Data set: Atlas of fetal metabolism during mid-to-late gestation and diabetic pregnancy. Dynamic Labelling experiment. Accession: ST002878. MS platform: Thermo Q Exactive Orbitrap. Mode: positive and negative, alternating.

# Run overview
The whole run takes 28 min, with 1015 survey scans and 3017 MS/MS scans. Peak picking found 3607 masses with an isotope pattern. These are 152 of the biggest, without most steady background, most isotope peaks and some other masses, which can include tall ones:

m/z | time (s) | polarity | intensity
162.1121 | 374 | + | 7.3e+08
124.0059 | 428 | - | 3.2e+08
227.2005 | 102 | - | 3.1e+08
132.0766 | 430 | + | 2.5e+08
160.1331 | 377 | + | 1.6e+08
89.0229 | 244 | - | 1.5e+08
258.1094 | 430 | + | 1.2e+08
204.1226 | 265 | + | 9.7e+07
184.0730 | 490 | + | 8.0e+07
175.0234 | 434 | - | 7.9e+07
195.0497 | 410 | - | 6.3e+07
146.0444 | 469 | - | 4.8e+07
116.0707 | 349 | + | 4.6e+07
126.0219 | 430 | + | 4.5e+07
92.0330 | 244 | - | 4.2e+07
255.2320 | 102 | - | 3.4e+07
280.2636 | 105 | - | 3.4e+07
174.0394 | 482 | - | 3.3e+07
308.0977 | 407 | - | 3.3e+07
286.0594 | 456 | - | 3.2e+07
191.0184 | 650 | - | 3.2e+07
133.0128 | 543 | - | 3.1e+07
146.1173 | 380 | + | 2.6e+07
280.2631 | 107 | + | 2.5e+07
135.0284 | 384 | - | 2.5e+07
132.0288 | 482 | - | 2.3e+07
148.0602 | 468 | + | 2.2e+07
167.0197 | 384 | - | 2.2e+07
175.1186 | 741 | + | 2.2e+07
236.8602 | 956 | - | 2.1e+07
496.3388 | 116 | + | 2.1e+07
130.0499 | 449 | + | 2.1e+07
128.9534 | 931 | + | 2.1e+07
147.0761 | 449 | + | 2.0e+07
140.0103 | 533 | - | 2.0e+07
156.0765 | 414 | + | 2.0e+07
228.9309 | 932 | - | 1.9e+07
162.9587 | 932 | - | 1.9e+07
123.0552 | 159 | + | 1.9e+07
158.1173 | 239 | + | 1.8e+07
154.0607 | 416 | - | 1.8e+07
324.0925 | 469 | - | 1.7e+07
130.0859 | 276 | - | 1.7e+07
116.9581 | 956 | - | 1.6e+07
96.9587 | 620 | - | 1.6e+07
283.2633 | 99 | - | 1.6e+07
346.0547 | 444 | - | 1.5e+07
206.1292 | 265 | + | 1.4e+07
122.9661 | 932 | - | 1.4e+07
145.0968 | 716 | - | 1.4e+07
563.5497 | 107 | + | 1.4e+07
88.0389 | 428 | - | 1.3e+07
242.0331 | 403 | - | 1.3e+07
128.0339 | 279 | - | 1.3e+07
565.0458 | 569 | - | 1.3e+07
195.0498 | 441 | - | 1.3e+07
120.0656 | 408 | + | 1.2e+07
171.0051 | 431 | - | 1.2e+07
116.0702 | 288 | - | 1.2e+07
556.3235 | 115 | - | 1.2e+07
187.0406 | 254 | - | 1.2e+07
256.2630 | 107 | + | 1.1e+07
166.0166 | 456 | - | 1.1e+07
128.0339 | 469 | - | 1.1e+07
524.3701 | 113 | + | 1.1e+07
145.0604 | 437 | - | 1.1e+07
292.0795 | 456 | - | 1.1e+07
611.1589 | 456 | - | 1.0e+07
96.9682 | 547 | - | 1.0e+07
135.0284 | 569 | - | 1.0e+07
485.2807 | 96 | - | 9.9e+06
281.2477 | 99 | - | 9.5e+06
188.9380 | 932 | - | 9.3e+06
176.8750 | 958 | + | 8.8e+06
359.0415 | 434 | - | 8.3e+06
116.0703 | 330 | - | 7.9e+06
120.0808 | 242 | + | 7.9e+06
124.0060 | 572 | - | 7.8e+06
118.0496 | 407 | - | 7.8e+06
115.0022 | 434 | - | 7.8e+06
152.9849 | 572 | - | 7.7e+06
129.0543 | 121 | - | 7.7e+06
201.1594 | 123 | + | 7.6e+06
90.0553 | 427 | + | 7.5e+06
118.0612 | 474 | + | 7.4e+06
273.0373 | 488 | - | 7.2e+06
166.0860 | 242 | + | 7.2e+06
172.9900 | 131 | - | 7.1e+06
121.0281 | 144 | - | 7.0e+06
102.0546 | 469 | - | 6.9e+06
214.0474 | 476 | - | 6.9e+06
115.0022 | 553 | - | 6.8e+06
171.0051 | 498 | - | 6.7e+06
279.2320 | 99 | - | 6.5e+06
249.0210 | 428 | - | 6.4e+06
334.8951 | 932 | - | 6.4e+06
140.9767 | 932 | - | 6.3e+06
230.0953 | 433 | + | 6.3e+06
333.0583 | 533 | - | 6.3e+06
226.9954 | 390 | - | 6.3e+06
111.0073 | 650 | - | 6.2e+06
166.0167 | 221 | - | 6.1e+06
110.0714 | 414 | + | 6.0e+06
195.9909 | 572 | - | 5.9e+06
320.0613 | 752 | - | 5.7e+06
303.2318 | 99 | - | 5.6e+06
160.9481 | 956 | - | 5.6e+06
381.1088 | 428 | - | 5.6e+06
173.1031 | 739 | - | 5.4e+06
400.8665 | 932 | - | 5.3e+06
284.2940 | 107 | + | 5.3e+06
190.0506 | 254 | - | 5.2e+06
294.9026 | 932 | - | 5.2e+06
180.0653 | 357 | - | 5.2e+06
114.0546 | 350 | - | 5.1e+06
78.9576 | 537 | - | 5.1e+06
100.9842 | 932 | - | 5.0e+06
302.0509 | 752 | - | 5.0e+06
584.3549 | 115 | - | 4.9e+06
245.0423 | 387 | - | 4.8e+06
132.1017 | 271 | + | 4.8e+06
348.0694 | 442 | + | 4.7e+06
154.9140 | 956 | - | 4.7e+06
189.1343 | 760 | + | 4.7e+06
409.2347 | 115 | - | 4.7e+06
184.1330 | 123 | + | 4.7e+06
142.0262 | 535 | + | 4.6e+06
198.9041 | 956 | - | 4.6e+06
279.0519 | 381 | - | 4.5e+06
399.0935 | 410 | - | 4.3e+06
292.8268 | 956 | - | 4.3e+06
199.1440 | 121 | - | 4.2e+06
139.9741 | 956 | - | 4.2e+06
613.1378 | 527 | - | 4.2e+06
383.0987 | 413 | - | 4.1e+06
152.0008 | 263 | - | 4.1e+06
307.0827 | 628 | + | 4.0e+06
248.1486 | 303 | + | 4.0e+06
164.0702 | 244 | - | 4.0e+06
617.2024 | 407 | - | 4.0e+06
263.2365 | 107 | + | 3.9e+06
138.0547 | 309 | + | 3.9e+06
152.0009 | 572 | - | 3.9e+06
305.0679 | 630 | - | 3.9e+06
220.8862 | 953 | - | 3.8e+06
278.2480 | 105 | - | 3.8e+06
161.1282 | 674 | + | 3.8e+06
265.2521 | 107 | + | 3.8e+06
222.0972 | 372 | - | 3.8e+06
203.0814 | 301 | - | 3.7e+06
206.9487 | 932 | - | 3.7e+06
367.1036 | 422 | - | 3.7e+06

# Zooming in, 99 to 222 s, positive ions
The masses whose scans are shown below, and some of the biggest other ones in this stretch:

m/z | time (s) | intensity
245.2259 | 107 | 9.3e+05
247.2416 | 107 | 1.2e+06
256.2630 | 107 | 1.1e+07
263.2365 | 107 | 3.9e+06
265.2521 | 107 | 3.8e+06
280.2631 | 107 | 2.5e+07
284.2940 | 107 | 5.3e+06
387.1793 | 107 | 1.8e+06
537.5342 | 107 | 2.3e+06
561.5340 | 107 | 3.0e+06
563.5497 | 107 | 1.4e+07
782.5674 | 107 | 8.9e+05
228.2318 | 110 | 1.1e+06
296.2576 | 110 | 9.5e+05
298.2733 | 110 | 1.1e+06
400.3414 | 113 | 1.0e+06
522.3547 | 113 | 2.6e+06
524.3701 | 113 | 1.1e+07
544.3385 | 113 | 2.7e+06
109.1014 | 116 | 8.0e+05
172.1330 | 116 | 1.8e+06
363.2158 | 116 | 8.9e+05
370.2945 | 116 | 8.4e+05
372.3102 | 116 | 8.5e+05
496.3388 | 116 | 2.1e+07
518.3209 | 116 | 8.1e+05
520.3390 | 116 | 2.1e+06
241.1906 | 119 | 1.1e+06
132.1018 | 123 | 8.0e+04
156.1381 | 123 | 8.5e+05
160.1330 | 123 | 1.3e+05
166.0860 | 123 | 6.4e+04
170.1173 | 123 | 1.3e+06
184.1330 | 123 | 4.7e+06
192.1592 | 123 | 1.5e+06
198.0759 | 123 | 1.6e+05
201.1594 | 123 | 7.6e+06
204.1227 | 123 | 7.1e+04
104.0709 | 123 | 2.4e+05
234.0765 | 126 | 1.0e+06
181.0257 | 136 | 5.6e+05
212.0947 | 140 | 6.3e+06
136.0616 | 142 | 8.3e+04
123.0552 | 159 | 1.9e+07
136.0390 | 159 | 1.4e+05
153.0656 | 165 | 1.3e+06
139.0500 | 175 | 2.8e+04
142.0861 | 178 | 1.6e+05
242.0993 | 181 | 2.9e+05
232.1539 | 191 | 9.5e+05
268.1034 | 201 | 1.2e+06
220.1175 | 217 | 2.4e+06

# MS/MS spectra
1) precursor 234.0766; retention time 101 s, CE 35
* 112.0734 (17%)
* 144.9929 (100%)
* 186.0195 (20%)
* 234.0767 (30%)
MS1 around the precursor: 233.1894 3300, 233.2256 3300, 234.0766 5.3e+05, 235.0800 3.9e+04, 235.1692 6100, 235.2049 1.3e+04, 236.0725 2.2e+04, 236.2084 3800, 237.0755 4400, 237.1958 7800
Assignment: Tentatively C[N+](C)(CCO)CCCS(=O)(=O)[O-] (C7H17NO4S, [M+Na]+). (p = 0.53). Likely class: Organic sulfonic acids and derivatives.
Peak formulas, by exact mass:
m/z 112.0734 C4H11NNaO+
m/z 144.9929 C3H6NaO3S+
m/z 234.0767 C7H17NNaO4S+ precursor
Structure candidates for C7H17NO4S [M+Na]+, most likely first:
C[N+](C)(CCO)CCCS(=O)(=O)[O-]: 0.53
something else: 0.47

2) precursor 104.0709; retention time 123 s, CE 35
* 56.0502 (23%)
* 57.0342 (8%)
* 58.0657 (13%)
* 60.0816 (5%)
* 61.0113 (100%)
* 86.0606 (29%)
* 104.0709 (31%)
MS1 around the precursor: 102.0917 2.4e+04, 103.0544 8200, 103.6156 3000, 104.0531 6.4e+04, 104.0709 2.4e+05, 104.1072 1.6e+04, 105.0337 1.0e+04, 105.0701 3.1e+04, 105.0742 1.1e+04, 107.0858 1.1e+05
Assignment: Ion C4H10NO2+, likely [M+H]+ of C4H9NO2; structure open.

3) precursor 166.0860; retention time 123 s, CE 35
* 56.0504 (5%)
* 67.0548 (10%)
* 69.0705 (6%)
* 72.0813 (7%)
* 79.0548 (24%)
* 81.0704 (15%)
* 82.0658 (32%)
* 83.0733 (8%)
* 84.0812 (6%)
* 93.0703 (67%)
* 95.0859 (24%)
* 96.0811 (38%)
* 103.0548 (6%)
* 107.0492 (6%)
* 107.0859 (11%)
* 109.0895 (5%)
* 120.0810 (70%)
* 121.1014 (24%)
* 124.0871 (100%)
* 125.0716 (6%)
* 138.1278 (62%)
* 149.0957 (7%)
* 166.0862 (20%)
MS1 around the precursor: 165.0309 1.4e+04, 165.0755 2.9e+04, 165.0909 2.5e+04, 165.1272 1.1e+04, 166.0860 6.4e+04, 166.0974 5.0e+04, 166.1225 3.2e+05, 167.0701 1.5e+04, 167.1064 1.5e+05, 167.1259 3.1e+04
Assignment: Ion C9H12NO2+, likely [M+H]+ of C9H11NO2; structure open. (p = 0.81) The spectrum may be mixed.
Peak formulas, by exact mass:
m/z 56.0504 C3H6N+
m/z 67.0548 C5H7+
m/z 69.0705 C5H9+
m/z 79.0548 C6H7+
m/z 81.0704 C6H9+
m/z 82.0658 C5H8N+
m/z 84.0812 C5H10N+
m/z 93.0703 C7H9+
m/z 95.0859 C7H11+
m/z 96.0811 C6H10N+
m/z 103.0548 C8H7+
m/z 107.0492 C7H7O+
m/z 107.0859 C8H11+
m/z 120.0810 C8H10N+
m/z 166.0862 C9H12NO2+ precursor
Structure candidates for C9H11NO2 [M+H]+, most likely first:
Phenylalanine, NC(Cc1ccccc1)C(=O)O: 0.14
5-methyl-3a,4,7,7a-tetrahydroisoindole-1,3-dione, CC1=CCC2C(=O)NC(=O)C2C1: 0.05
something else: 0.81

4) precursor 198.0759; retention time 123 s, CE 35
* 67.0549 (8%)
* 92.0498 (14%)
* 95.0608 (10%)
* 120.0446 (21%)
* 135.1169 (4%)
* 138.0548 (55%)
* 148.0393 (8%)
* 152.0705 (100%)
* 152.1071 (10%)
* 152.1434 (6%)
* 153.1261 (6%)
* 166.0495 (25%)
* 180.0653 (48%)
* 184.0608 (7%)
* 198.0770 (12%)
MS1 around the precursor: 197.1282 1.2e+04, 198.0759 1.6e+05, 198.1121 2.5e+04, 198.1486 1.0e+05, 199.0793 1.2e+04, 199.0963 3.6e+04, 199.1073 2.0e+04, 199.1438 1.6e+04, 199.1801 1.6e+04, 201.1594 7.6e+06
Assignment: Ion C9H12NO4+, likely [M+H]+ of C9H11NO4; structure open. (p = 0.88).
Peak formulas, by exact mass:
m/z 67.0549 C5H7+
m/z 92.0498 C6H6N+
m/z 120.0446 C7H6NO+
m/z 138.0548 C7H8NO2+
m/z 148.0393 C8H6NO2+
m/z 152.0705 C8H10NO2+
m/z 166.0495 C8H8NO3+
m/z 180.0653 C9H10NO3+
m/z 184.0608 C8H10NO4+
m/z 198.0770 C9H12NO4+ precursor

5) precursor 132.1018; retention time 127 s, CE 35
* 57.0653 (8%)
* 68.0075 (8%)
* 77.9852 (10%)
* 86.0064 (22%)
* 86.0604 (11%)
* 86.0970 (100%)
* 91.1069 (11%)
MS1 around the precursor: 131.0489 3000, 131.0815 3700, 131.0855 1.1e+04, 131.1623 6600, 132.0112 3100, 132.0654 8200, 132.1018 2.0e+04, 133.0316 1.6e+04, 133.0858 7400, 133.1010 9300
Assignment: Ion C6H14NO2+, likely [M+H]+ of C6H13NO2; structure open. (p = 0.78). Likely class: Carboxylic acids and derivatives. A better scan would help confirm this.
Peak formulas, by exact mass:
m/z 86.0604 C4H8NO+
m/z 86.0970 C5H12N+
Structure candidates for C6H13NO2 [M+H]+, most likely first:
Leucine, CC(C)CC(N)C(=O)O: 0.25
Isoleucine, CCC(C)C(N)C(=O)O: 0.03
something else: 0.72

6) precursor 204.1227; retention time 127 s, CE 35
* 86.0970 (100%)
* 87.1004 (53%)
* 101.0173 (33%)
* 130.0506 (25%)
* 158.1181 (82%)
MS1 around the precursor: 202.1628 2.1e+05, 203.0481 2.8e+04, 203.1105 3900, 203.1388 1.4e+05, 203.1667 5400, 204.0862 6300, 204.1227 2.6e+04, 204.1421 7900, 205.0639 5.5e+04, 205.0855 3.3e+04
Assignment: Ion formula C9H18NO4+; adduct and structure open. (p = 1.00). Likely class: Carboxylic acids and derivatives.
Peak formulas, by exact mass:
m/z 86.0970 C5H12N+
m/z 130.0506 C5H8NO3+
m/z 158.1181 C8H16NO2+

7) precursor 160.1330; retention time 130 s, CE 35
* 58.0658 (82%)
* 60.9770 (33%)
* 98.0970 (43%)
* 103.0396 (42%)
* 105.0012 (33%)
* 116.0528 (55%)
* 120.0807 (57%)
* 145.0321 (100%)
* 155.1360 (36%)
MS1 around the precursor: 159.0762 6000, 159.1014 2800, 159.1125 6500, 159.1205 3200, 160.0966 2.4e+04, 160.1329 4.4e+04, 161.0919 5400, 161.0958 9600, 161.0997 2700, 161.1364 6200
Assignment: Best ion formula, uncertain: C8H18NO2+. Much of the strong signal is not assigned to this ion.

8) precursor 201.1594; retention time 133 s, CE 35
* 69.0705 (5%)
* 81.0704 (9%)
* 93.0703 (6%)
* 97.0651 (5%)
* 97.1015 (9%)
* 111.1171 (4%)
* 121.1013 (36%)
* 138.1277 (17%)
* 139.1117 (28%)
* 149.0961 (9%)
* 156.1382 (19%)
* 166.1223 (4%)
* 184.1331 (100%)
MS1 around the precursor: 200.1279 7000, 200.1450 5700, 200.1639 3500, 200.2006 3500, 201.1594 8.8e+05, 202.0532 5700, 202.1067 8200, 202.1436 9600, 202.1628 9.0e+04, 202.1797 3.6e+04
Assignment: Tentatively decanediamide, NC(=O)CCCCCCCCC(N)=O (C10H20N2O2, [M+H]+). (p = 0.63). Likely class: Fatty Acyls.
Peak formulas, by exact mass:
m/z 69.0705 C5H9+
m/z 81.0704 C6H9+
m/z 93.0703 C7H9+
m/z 97.0651 C6H9O+
m/z 97.1015 C7H13+
m/z 111.1171 C8H15+
m/z 121.1013 C9H13+
m/z 138.1277 C9H16N+
m/z 139.1117 C9H15O+
m/z 156.1382 C9H18NO+
m/z 166.1223 C10H16NO+
m/z 184.1331 C10H18NO2+
Structure candidates for C10H20N2O2 [M+H]+, most likely first:
decanediamide, NC(=O)CCCCCCCCC(N)=O: 0.63
2-methylnonanediamide, CC(CCCCCCC(N)=O)C(N)=O: 0.03
something else: 0.34

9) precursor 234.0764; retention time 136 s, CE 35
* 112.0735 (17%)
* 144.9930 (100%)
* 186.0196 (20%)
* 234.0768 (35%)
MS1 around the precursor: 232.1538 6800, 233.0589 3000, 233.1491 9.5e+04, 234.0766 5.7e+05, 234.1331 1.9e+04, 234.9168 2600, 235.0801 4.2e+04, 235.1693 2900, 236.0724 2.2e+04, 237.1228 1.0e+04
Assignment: Tentatively C[N+](C)(CCO)CCCS(=O)(=O)[O-] (C7H17NO4S, [M+Na]+). (p = 0.52). Likely class: Organic sulfonic acids and derivatives.
Peak formulas, by exact mass:
m/z 112.0735 C4H11NNaO+
m/z 144.9930 C3H6NaO3S+
m/z 234.0768 C7H17NNaO4S+ precursor
Structure candidates for C7H17NO4S [M+Na]+, most likely first:
C[N+](C)(CCO)CCCS(=O)(=O)[O-]: 0.52
something else: 0.48

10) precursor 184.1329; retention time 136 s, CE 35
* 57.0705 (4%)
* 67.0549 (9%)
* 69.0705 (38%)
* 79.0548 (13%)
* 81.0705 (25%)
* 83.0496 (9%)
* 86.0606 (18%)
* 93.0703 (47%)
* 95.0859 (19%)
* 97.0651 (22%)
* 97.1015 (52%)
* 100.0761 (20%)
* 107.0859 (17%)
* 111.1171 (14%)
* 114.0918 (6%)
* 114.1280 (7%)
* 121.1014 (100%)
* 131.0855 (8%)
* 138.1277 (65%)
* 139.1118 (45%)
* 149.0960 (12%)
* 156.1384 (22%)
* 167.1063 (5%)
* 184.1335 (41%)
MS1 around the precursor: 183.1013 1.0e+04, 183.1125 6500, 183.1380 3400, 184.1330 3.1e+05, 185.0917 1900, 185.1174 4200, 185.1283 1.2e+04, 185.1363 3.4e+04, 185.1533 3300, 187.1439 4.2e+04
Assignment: Comes out with scan 8, and the two masses fit one molecule, C10H20N2O2, as [M+H]+ there and [M+H-NH3]+ here. So this ion is probably C10H18NO2+.
Peak formulas, by exact mass:
m/z 57.0705 C4H9+
m/z 67.0549 C5H7+
m/z 69.0705 C5H9+
m/z 79.0548 C6H7+
m/z 81.0705 C6H9+
m/z 83.0496 C5H7O+
m/z 86.0606 C4H8NO+
m/z 93.0703 C7H9+
m/z 95.0859 C7H11+
m/z 97.0651 C6H9O+
m/z 97.1015 C7H13+
m/z 100.0761 C5H10NO+
m/z 107.0859 C8H11+
m/z 111.1171 C8H15+
m/z 114.0918 C6H12NO+
m/z 114.1280 C7H16N+
m/z 121.1014 C9H13+
m/z 131.0855 C10H11+
m/z 138.1277 C9H16N+
m/z 139.1118 C9H15O+
m/z 149.0960 C10H13O+
m/z 156.1384 C9H18NO+
m/z 167.1063 C10H15O2+
m/z 184.1335 C10H18NO2+ precursor

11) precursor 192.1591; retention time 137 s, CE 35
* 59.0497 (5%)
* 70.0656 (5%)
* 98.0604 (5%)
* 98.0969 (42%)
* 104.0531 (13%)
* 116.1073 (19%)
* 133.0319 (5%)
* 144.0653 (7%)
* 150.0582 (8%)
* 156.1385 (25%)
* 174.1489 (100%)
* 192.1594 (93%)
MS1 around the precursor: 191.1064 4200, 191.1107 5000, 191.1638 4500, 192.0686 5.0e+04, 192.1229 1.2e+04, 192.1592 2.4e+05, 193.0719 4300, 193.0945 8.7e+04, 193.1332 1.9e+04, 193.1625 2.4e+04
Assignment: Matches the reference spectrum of Triisopropanolamine. Formula C9H21NO3, ion [M+H]+, structure CC(O)CN(CC(C)O)CC(C)O.
Peak formulas, by exact mass:
m/z 59.0497 C3H7O+
m/z 98.0969 C6H12N+
m/z 116.1073 C6H14NO+
m/z 156.1385 C9H18NO+
m/z 174.1489 C9H20NO2+
m/z 192.1594 C9H22NO3+ precursor

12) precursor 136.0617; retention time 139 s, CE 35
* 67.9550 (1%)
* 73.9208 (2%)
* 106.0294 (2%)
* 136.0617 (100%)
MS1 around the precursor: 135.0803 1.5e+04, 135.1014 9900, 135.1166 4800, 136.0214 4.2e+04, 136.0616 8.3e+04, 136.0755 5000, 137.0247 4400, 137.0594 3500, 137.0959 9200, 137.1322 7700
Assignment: Ion formula C5H6N5+; adduct and structure open. A better scan would help confirm this.

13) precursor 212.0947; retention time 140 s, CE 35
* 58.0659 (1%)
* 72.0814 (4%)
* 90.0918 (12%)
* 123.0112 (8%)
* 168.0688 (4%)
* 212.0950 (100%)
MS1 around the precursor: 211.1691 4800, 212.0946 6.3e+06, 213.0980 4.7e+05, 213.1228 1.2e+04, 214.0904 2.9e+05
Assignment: Ion formula C7H18NO4S+; adduct and structure open. (p = 1.00). Likely class: Organic sulfonic acids and derivatives.
Peak formulas, by exact mass:
m/z 58.0659 C3H8N+
m/z 72.0814 C4H10N+
m/z 90.0918 C4H12NO+
m/z 123.0112 C3H7O3S+
m/z 168.0688 C5H14NO3S+
m/z 212.0950 C7H18NO4S+ precursor

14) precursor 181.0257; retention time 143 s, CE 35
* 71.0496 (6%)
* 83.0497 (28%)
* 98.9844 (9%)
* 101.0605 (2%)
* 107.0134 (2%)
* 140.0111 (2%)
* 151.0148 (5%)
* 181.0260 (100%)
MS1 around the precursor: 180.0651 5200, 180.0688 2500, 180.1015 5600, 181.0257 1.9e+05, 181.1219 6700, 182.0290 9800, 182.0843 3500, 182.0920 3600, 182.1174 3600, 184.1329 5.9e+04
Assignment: Ion formula C5H10O5P+; adduct and structure open. (p = 0.96).
Peak formulas, by exact mass:
m/z 71.0496 C4H7O+
m/z 83.0497 C5H7O+
m/z 98.9844 H4O4P+
m/z 101.0605 C5H9O2+
m/z 151.0148 C4H8O4P+
m/z 181.0260 C5H10O5P+ precursor
Structure candidates for C5H9O5P [M+H]+, most likely first:
O=P12OCC(CO)(CO1)CO2: 0.31
O=P1(O)OCC2(COC2)CO1 (in silico): 0.06
something else: 0.63

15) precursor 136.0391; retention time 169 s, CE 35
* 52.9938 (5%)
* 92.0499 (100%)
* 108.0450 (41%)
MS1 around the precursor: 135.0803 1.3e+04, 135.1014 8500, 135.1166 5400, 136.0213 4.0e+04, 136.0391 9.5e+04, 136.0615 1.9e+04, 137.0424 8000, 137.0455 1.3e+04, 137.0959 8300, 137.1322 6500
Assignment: Best ion formula, uncertain: C7H6NO2+. (p = 0.90).
Peak formulas, by exact mass:
m/z 92.0499 C6H6N+
m/z 108.0450 C6H6NO+
Structure candidates for C7H5NO2 [M+H]+, most likely first:
3H-furo[3,4-c]pyridin-1-one, O=C1OCc2cnccc21: 0.11
7aH-furo[2,3-c]pyridin-7-one, O=C1N=CC=C2C=COC12: 0.06
something else: 0.83

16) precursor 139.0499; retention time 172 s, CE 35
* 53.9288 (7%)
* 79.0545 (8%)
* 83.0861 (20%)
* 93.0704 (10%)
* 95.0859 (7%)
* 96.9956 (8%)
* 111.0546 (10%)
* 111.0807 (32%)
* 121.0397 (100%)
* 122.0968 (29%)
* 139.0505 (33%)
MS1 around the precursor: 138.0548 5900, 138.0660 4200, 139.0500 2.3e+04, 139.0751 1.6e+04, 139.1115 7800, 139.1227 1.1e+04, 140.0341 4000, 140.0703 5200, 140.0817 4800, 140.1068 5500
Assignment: Ion C6H7N2O2+, likely [M+H]+ of C6H6N2O2; structure open. (p = 0.98).
Peak formulas, by exact mass:
m/z 111.0546 C5H7N2O+
m/z 121.0397 C6H5N2O+
m/z 139.0505 C6H7N2O2+ precursor
Structure candidates for C6H6N2O2 [M+H]+, most likely first:
2-aminonicotinic acid, Nc1ncccc1C(=O)O: 0.41
Urocanic acid, O=C(O)C=Cc1cnc[nH]1: 0.09
1H-diazepine-4-carboxylic acid, O=C(O)C1=CC=CNN=C1: 0.05
something else: 0.45

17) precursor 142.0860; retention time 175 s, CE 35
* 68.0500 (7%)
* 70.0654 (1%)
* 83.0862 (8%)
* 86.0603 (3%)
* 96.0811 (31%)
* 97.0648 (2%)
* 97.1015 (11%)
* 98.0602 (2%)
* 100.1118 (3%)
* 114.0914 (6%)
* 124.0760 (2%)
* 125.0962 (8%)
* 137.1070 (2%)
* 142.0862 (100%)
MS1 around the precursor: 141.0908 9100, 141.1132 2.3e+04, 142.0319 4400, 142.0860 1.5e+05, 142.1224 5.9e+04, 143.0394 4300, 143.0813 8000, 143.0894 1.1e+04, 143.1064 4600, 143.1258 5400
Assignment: Ion formula C7H12NO2+; adduct and structure open. (p = 1.00). Likely class: Carboxylic acids and derivatives.
Peak formulas, by exact mass:
m/z 68.0500 C4H6N+
m/z 70.0654 C4H8N+
m/z 83.0862 C6H11+
m/z 86.0603 C4H8NO+
m/z 96.0811 C6H10N+
m/z 97.0648 C6H9O+
m/z 98.0602 C5H8NO+
m/z 114.0914 C6H12NO+
m/z 124.0760 C7H10NO+
m/z 142.0862 C7H12NO2+ precursor

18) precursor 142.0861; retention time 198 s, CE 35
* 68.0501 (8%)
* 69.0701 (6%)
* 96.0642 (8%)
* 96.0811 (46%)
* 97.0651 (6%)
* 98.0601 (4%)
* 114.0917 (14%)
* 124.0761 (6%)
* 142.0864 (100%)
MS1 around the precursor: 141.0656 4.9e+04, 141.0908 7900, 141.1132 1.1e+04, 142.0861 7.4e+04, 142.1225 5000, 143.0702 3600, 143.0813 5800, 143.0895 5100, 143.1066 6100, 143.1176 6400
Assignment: Ion formula C7H12NO2+; adduct and structure open. (p = 1.00).
Peak formulas, by exact mass:
m/z 68.0501 C4H6N+
m/z 69.0701 C5H9+
m/z 96.0811 C6H10N+
m/z 97.0651 C6H9O+
m/z 98.0601 C5H8NO+
m/z 114.0917 C6H12NO+
m/z 124.0761 C7H10NO+
m/z 142.0864 C7H12NO2+ precursor

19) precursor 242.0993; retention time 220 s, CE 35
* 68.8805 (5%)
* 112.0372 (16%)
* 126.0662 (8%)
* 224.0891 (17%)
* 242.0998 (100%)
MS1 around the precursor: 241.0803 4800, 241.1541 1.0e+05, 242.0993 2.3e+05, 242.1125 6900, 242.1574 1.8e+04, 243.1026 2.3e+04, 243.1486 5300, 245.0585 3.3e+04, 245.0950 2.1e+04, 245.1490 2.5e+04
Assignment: Ion C9H17NNaO5+, likely [M+Na]+ of C9H17NO5; structure open. (p = 0.92).
Peak formulas, by exact mass:
m/z 112.0372 C3H7NNaO2+
m/z 224.0891 C9H15NNaO4+
m/z 242.0998 C9H17NNaO5+ precursor
Structure candidates for C9H17NO5 [M+Na]+, most likely first:
pantothenic acid, CC(C)(CO)C(O)C(=O)NCCC(=O)O: 0.44
something else: 0.56

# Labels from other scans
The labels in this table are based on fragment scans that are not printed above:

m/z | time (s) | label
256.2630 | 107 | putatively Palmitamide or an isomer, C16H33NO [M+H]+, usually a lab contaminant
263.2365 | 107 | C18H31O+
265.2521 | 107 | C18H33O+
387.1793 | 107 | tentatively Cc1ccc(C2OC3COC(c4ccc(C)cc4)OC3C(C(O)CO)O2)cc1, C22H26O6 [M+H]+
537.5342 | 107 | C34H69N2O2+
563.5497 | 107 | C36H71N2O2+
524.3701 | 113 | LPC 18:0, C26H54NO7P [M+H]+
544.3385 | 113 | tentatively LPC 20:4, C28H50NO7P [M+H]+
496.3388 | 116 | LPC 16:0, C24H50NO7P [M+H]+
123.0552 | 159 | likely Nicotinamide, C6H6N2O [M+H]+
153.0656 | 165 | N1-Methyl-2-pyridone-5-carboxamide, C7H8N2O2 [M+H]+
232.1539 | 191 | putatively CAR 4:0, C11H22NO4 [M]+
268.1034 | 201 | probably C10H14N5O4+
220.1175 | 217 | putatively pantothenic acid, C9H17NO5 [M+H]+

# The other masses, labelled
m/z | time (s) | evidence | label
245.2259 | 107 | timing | probably [M+H-H2O]+ of the molecule that gives 263.2365 (C18H30O)
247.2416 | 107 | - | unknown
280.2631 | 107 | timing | probably [M+NH4]+ of the molecule that gives 263.2365 (C18H30O)
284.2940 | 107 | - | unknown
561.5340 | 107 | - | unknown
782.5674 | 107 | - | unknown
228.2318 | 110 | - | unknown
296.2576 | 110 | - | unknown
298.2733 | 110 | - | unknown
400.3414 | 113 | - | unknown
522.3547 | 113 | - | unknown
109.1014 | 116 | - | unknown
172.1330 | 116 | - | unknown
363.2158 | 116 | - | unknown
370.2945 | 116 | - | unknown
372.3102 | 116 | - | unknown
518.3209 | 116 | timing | probably [M+Na]+ of the molecule that gives 496.3388 (LPC 16:0)
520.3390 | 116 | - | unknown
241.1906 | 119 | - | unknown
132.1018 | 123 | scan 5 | probably C6H13NO2 [M+H]+
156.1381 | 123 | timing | probably [M+H-2H2O]+ of the molecule that gives 192.1592 (putatively Triisopropanolamine), usually a lab contaminant
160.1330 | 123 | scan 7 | tentatively C8H18NO2+ (the spectrum may be mixed)
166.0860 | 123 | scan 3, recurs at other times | probably C9H11NO2 [M+H]+ (the spectrum may be mixed) (perhaps background, or a peak's tail)
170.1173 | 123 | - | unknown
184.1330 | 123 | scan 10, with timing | probably [M+H-NH3]+ of the molecule that gives 201.1594 (tentatively decanediamide)
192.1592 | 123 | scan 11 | putatively Triisopropanolamine, C9H21NO3 [M+H]+, usually a lab contaminant
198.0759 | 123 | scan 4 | probably C9H11NO4 [M+H]+
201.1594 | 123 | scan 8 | tentatively decanediamide, C10H20N2O2 [M+H]+
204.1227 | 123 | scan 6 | C9H18NO4+
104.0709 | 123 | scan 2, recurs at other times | probably C4H9NO2 [M+H]+ (perhaps background, or a peak's tail)
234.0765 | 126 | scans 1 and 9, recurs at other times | tentatively C[N+](C)(CCO)CCCS(=O)(=O)[O-], C7H17NO4S [M+Na]+, usually a lab contaminant (perhaps background, or a peak's tail)
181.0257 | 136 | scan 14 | C5H10O5P+
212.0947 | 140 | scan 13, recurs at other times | C7H18NO4S+ (perhaps background, or a peak's tail)
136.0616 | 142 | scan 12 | probably C5H6N5+
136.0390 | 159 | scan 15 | tentatively C7H6NO2+
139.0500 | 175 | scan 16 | probably C6H6N2O2 [M+H]+
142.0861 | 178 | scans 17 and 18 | C7H12NO2+
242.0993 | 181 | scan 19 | probably C9H17NO5 [M+Na]+

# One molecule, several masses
- At 107 s, 3 masses probably come from one molecule, C18H30O: 263.2365 [M+H]+, 280.2631 [M+NH4]+ and 245.2259 [M+H-H2O]+.
- At 116 s, 2 masses probably come from one molecule, LPC 16:0 (C24H50NO7P): 496.3388 [M+H]+ and 518.3209 [M+Na]+.
- At 123 s, 2 masses probably come from one molecule, putatively Triisopropanolamine (C9H21NO3), usually a lab contaminant: 192.1592 [M+H]+ and 156.1381 [M+H-2H2O]+.
- At 123 s, 2 masses probably come from one molecule, tentatively decanediamide (C10H20N2O2): 201.1594 [M+H]+ and 184.1330 [M+H-NH3]+.